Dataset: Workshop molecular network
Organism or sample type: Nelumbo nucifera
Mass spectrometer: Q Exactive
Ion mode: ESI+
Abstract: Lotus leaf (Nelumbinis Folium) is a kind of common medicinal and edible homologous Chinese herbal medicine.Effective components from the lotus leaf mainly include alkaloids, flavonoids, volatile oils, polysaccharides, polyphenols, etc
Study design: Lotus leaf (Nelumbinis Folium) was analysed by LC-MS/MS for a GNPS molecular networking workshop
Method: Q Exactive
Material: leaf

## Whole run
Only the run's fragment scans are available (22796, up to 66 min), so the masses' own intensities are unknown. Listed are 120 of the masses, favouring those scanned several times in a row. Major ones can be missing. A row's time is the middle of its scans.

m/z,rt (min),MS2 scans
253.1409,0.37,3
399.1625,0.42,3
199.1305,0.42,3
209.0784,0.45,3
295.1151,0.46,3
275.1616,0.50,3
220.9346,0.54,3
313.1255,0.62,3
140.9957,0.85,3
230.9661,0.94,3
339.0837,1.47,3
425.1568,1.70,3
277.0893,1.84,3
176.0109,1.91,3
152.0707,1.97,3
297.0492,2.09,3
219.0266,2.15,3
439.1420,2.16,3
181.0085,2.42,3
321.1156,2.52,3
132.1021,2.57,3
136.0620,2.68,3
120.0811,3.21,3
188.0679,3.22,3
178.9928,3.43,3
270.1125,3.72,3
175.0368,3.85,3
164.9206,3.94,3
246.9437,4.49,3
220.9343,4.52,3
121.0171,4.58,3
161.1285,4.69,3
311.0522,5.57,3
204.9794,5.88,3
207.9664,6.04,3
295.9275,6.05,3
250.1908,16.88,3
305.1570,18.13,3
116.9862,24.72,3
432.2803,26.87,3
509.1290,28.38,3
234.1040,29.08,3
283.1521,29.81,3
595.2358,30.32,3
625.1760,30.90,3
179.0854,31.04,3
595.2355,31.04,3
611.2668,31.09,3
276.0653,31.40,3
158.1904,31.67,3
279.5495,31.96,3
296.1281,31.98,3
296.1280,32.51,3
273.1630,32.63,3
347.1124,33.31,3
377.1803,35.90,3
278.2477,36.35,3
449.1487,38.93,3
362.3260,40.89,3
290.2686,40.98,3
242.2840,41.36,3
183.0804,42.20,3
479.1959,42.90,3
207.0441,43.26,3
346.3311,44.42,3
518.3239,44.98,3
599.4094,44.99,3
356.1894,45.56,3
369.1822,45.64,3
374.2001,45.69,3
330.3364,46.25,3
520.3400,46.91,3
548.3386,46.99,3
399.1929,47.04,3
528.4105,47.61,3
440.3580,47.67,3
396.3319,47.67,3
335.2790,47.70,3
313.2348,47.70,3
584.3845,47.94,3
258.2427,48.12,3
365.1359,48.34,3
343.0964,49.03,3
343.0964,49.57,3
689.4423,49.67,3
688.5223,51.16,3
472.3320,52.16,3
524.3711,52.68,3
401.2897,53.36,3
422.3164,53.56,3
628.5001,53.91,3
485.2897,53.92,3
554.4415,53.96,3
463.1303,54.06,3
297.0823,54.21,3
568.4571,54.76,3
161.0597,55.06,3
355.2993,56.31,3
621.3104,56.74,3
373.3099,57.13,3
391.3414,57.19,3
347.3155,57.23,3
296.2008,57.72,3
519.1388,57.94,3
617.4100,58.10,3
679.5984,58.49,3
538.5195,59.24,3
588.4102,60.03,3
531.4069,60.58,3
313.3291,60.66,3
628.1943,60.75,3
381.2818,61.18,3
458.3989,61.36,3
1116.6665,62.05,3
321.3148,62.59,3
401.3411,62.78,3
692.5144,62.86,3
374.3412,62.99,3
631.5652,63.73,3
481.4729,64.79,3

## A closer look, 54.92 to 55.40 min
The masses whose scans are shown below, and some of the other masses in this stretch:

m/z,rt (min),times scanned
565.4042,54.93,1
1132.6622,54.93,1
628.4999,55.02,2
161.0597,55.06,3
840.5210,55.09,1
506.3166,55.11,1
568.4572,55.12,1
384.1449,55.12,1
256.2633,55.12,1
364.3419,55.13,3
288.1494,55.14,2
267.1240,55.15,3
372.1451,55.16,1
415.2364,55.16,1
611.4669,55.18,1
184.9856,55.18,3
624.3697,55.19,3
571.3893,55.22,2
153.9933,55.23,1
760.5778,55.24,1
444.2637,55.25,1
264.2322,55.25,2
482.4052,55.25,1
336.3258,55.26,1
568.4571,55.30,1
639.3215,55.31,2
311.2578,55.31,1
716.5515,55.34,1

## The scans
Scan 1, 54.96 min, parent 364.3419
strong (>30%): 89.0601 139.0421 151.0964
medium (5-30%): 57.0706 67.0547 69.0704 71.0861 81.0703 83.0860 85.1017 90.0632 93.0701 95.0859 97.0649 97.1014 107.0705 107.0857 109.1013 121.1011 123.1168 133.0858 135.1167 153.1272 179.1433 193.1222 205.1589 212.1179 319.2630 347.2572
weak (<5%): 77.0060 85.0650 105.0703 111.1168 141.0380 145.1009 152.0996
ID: Tentative composition C20H46NO4+. Confidence 0.72.
Structure candidates for C20H42O4 [M+NH4]+, most likely first:
2-[2-(2-tetradecoxyethoxy)ethoxy]ethanol, CCCCCCCCCCCCCCOCCOCCOCCO 0.25
2-[2-(2-tetradecan-2-yloxyethoxy)ethoxy]ethanol, CCCCCCCCCCCCC(C)OCCOCCOCCO 0.06
none of these 0.69
Assigned peaks:
57.0706 = C4H9+
67.0547 = C5H7+
69.0704 = C5H9+
71.0861 = C5H11+
81.0703 = C6H9+
83.0860 = C6H11+
85.0650 = C5H9O+
85.1017 = C6H13+
93.0701 = C7H9+
95.0859 = C7H11+
97.0649 = C6H9O+
97.1014 = C7H13+
107.0705 = C4H11O3+
107.0857 = C8H11+
109.1013 = C8H13+
111.1168 = C8H15+
121.1011 = C9H13+
123.1168 = C9H15+
135.1167 = C10H15+
151.0964 = C6H15O4+
153.1272 = C10H17O+
179.1433 = C12H19O+

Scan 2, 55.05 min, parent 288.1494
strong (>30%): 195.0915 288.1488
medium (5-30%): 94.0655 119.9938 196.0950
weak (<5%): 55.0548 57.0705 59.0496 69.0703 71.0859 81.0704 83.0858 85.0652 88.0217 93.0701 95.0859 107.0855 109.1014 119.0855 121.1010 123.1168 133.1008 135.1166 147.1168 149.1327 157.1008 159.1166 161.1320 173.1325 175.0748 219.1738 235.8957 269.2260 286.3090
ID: [M+H]+ of C19H17N3; a weak lead is Triphenylguanidine, c1ccc(N=C(Nc2ccccc2)Nc2ccccc2)cc1 or something close to it. Confidence 0.55.
Structure candidates for C19H17N3 [M+H]+, most likely first:
Triphenylguanidine, c1ccc(N=C(Nc2ccccc2)Nc2ccccc2)cc1 0.24
C.I. Basic Red 9, N=C1C=CC(=C(c2ccc(N)cc2)c2ccc(N)cc2)C=C1 0.07
N=C1C=CC(=C(c2cccc(N)c2)c2cccc(N)c2)C=C1 0.05
none of these 0.64
Assigned peaks:
57.0705 = C4H9+
81.0704 = C6H9+
94.0655 = C6H8N+
95.0859 = C7H11+
195.0915 = C13H11N2+ (C6H7N lost)
288.1488 = precursor

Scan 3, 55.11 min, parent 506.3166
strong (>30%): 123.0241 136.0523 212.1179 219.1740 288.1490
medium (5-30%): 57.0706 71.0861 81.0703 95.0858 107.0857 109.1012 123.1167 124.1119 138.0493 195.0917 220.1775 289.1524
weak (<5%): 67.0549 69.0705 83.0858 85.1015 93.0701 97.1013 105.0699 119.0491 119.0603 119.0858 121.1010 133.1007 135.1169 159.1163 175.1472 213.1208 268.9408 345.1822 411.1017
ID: Fragments with one fitting formula: 124.1119 C8H14N+, 123.1167 C9H15+, 109.1012 C8H13+, 107.0857 C8H11+, 95.0858 C7H11+, 81.0703 C6H9+, 71.0861 C5H11+.

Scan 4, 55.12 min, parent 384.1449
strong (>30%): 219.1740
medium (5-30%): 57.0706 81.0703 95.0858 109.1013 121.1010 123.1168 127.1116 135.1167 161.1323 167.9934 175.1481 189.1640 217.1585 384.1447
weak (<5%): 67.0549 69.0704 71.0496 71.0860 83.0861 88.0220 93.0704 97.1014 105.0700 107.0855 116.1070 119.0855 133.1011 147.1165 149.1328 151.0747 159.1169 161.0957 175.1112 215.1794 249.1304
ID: Ranked ion formulas (unconfirmed): C22H26NOS2+ 0.83. Top candidate: [M+H]+ of C22H25NOS2. Assuming C22H26NOS2+: fragment formulas: 217.1585 C15H21O+, 189.1640 C14H21+, 175.1481 C13H19+, 167.9934 C7H6NS2+, 161.1323 C12H17+, 161.0957 C11H13O+, 159.1169 C12H15+, 135.1167 C10H15+, 133.1011 C10H13+, 127.1116 C8H15O+, 123.1168 C9H15+, 121.1010 C9H13+, 119.0855 C9H11+, 116.1070 C6H14NO+, 109.1013 C8H13+, 107.0855 C8H11+, 95.0858 C7H11+, 83.0861 C6H11+, 81.0703 C6H9+, 71.0860 C5H11+, 69.0704 C5H9+, 67.0549 C5H7+, 57.0706 C4H9+.

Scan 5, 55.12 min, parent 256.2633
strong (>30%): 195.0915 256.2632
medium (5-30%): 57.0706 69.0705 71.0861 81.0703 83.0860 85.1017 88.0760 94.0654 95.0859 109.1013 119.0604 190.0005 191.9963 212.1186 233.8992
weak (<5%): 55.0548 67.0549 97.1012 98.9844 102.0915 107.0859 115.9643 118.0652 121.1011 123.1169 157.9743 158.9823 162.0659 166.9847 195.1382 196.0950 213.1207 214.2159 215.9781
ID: Ion formula C16H34NO+; adduct and structure open. May be an in-source fragment.

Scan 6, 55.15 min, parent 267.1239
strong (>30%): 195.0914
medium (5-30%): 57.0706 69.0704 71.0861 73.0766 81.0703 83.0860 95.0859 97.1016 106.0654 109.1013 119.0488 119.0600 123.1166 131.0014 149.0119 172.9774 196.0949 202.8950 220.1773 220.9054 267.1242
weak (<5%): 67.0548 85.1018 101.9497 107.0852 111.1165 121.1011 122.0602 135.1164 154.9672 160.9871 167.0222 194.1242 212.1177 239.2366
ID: Ranked ion formulas (unconfirmed): C15H15N4O+ 0.68. Top candidate: [M+H]+ of C15H14N4O. Assuming C15H15N4O+: peaks explained: 195.0914 C13H11N2+, 119.0600 C7H7N2+, 119.0488 C8H7O+, 106.0654 C7H8N+, 95.0859 C7H11+, 81.0703 C6H9+, 73.0766 C3H9N2+, 69.0704 C5H9+, 57.0706 C4H9+.

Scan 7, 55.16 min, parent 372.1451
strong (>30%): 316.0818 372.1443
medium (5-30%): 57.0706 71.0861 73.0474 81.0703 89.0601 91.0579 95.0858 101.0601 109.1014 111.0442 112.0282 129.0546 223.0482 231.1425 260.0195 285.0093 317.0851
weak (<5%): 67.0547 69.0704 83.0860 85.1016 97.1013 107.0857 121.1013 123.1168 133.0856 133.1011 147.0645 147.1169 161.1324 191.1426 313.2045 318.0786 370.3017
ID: Losses from the precursor: C4H8 to 316.0818. Fragments with one fitting formula: 129.0546 C6H9O3+, 123.1168 C9H15+, 111.0442 C6H7O2+, 109.1014 C8H13+, 101.0601 C5H9O2+, 95.0858 C7H11+, 89.0601 C4H9O2+, 85.1016 C6H13+, 81.0703 C6H9+, 71.0861 C5H11+.

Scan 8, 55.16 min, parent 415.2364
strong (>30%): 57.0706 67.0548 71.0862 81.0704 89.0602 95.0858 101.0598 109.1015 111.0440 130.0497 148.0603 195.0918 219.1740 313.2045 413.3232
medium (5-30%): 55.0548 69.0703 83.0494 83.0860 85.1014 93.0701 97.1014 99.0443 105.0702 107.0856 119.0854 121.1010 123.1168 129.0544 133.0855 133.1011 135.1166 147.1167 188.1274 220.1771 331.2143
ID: Fragments with one fitting formula: 147.1167 C11H15+, 135.1166 C10H15+, 133.1011 C10H13+, 130.0497 C5H8NO3+, 129.0544 C6H9O3+, 123.1168 C9H15+, 121.1010 C9H13+, 119.0854 C9H11+, 111.0440 C6H7O2+, 109.1015 C8H13+, 107.0856 C8H11+, 105.0702 C8H9+, 101.0598 C5H9O2+, 99.0443 C5H7O2+, 97.1014 C7H13+, 95.0858 C7H11+, 93.0701 C7H9+, 89.0602 C4H9O2+, 85.1014 C6H13+, 83.0860 C6H11+, 83.0494 C5H7O+, 81.0704 C6H9+, 69.0703 C5H9+, 67.0548 C5H7+. Commonly read as 89.0602 (polyethylene glycol unit), though other structures fit.

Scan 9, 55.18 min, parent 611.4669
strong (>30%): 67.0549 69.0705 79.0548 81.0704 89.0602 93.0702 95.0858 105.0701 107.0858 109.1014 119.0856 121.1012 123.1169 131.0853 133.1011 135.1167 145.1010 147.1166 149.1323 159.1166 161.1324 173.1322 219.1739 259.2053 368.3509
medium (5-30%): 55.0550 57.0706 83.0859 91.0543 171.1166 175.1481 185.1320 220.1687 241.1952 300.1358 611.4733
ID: Ion formula C39H63O5+; adduct and structure open. Confidence 0.99.
Assigned peaks:
55.0550 = C4H7+
57.0706 = C4H9+
67.0549 = C5H7+
69.0705 = C5H9+
79.0548 = C6H7+
81.0704 = C6H9+
83.0859 = C6H11+
91.0543 = C7H7+
93.0702 = C7H9+
95.0858 = C7H11+
105.0701 = C8H9+
107.0858 = C8H11+
109.1014 = C8H13+
119.0856 = C9H11+
121.1012 = C9H13+
123.1169 = C9H15+
131.0853 = C10H11+
133.1011 = C10H13+
135.1167 = C10H15+
145.1010 = C11H13+
147.1166 = C11H15+
149.1323 = C11H17+
159.1166 = C12H15+
161.1324 = C12H17+
171.1166 = C13H15+
173.1322 = C13H17+
175.1481 = C13H19+
185.1320 = C14H17+
219.1739 = C15H23O+
241.1952 = C18H25+
259.2053 = C18H27O+
300.1358 = C18H20O4+•
611.4733 = precursor

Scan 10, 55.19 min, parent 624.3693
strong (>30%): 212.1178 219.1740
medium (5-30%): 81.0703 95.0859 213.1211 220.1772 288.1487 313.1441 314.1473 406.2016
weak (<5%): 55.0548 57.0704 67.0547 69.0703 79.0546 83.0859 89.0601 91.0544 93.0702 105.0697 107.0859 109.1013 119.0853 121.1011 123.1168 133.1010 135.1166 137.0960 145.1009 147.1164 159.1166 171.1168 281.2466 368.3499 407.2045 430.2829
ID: Fragments with one fitting formula: 95.0859 C7H11+, 81.0703 C6H9+.

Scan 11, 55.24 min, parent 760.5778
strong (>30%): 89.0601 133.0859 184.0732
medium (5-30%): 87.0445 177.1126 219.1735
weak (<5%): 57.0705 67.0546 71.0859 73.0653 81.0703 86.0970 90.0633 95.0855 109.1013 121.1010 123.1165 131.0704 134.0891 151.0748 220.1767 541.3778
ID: Fragments with one fitting formula: 133.0859 C6H13O3+, 89.0601 C4H9O2+, 87.0445 C4H7O2+. Commonly read as 133.0859 (polyethylene glycol unit), 89.0601 (polyethylene glycol unit), though other structures fit.

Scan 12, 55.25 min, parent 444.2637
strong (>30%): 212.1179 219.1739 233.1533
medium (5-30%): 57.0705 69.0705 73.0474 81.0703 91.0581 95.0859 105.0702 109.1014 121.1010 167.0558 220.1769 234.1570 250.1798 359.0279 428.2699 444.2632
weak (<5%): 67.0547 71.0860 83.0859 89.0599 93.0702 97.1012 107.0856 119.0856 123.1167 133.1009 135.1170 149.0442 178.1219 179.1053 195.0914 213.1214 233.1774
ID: Fragments with one fitting formula: 121.1010 C9H13+, 109.1014 C8H13+, 105.0702 C8H9+, 95.0859 C7H11+, 81.0703 C6H9+, 69.0705 C5H9+.

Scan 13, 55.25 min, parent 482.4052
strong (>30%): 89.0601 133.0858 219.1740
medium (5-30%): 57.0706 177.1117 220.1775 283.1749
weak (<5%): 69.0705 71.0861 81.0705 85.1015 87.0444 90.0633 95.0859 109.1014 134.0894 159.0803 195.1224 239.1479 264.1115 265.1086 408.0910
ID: Likely formula C25H52O7 ([M+NH4]+, ion C25H56NO7+). Confidence 0.86. Likely class: Organooxygen compounds. A better scan would help confirm this.
Structure candidates for C25H52O7 [M+NH4]+, most likely first:
CCCCCCCCCCCCCOCCOCCOCCOCCOCCOCCO 0.17
CCCCCCCCCCCC(C)OCCOCCOCCOCCOCCOCCO (in silico) 0.10
CC(C)CCCCCCCCCCOCCOCCOCCOCCOCCOCCO 0.03
none of these 0.70
Assigned peaks:
57.0706 = C4H9+
95.0859 = C7H11+
219.1740 = C15H23O+
283.1749 = C12H27O7+

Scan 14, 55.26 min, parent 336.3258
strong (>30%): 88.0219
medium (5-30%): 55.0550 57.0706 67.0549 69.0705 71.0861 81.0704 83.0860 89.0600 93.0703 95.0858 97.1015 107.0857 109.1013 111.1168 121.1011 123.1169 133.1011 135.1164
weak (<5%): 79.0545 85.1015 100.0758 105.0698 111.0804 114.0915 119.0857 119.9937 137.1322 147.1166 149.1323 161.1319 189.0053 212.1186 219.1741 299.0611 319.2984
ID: Ion formula C22H42NO+; adduct and structure open. Confidence 0.97.
Assigned peaks:
55.0550 = C4H7+
57.0706 = C4H9+
67.0549 = C5H7+
69.0705 = C5H9+
71.0861 = C5H11+
79.0545 = C6H7+
81.0704 = C6H9+
83.0860 = C6H11+
93.0703 = C7H9+
95.0858 = C7H11+
97.1015 = C7H13+
107.0857 = C8H11+
109.1013 = C8H13+
111.1168 = C8H15+
119.0857 = C9H11+
121.1011 = C9H13+
123.1169 = C9H15+
133.1011 = C10H13+
135.1164 = C10H15+

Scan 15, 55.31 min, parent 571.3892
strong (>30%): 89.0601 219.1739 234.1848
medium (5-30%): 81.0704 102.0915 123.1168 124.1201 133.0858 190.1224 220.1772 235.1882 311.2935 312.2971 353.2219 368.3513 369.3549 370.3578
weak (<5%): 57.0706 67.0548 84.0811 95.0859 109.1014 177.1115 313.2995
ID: Fragments with one fitting formula: 133.0858 C6H13O3+, 123.1168 C9H15+, 102.0915 C5H12NO+, 89.0601 C4H9O2+, 81.0704 C6H9+. Commonly read as 133.0858 (polyethylene glycol unit), 89.0601 (polyethylene glycol unit), though other structures fit.

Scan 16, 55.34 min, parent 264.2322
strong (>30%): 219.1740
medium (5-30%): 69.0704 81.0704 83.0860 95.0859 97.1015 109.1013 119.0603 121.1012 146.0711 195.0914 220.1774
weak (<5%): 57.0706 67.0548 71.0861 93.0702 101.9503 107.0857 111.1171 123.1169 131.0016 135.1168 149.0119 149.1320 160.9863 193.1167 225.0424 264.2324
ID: Ion formula C17H30NO+; adduct and structure open. Confidence 0.92.
Assigned peaks:
57.0706 = C4H9+
69.0704 = C5H9+
81.0704 = C6H9+
83.0860 = C6H11+
95.0859 = C7H11+
97.1015 = C7H13+
109.1013 = C8H13+
121.1012 = C9H13+
219.1740 = C15H23O+ (C2H7N lost)
264.2324 = precursor

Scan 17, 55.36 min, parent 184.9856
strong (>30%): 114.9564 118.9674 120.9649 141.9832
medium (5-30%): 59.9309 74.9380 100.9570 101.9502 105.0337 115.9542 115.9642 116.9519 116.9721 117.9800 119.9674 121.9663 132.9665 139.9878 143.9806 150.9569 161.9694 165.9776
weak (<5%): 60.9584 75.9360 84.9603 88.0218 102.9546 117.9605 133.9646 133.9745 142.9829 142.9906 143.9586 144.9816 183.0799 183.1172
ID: Reads as inorganic or metal-containing ion. Confidence 0.80.

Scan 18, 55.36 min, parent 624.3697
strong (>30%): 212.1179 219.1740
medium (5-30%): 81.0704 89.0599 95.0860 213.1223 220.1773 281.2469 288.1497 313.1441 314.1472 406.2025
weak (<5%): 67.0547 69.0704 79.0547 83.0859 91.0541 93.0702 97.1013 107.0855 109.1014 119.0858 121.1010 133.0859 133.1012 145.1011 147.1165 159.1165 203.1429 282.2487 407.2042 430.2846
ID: Fragments with one fitting formula: 95.0860 C7H11+, 89.0599 C4H9O2+, 81.0704 C6H9+.

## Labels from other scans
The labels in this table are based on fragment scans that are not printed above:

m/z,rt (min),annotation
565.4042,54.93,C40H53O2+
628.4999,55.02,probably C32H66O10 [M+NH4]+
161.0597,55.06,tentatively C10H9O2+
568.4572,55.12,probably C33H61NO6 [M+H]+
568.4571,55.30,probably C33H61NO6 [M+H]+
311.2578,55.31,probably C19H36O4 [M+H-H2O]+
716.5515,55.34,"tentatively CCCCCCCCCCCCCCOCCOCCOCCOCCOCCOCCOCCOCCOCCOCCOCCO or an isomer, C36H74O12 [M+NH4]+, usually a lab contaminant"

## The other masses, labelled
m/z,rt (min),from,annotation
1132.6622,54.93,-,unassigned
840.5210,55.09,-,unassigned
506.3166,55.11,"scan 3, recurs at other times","unassigned (perhaps background, or a peak's tail)"
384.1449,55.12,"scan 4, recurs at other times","unassigned (perhaps background, or a peak's tail)"
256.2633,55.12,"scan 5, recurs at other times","probably C16H34NO+ (perhaps background, or a peak's tail)"
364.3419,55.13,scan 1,tentatively C20H46NO4+
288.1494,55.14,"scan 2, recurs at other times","tentatively Triphenylguanidine or an isomer, C19H17N3 [M+H]+, usually a lab contaminant (perhaps background, or a peak's tail)"
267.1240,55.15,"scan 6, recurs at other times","unassigned (perhaps background, or a peak's tail)"
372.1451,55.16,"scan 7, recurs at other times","unassigned (perhaps background, or a peak's tail)"
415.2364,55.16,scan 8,unassigned
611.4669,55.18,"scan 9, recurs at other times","C39H63O5+ (perhaps background, or a peak's tail)"
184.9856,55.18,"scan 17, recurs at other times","probably an inorganic or metal-containing ion (perhaps background, or a peak's tail)"
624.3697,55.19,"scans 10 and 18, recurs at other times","unassigned (perhaps background, or a peak's tail)"
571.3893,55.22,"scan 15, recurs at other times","unassigned (perhaps background, or a peak's tail)"
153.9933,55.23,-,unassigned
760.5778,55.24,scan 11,unassigned
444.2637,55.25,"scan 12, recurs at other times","unassigned (perhaps background, or a peak's tail)"
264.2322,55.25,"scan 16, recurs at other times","C17H30NO+ (perhaps background, or a peak's tail)"
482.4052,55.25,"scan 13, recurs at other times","probably C25H52O7 [M+NH4]+ (perhaps background, or a peak's tail)"
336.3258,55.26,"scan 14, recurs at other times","C22H42NO+ (perhaps background, or a peak's tail)"
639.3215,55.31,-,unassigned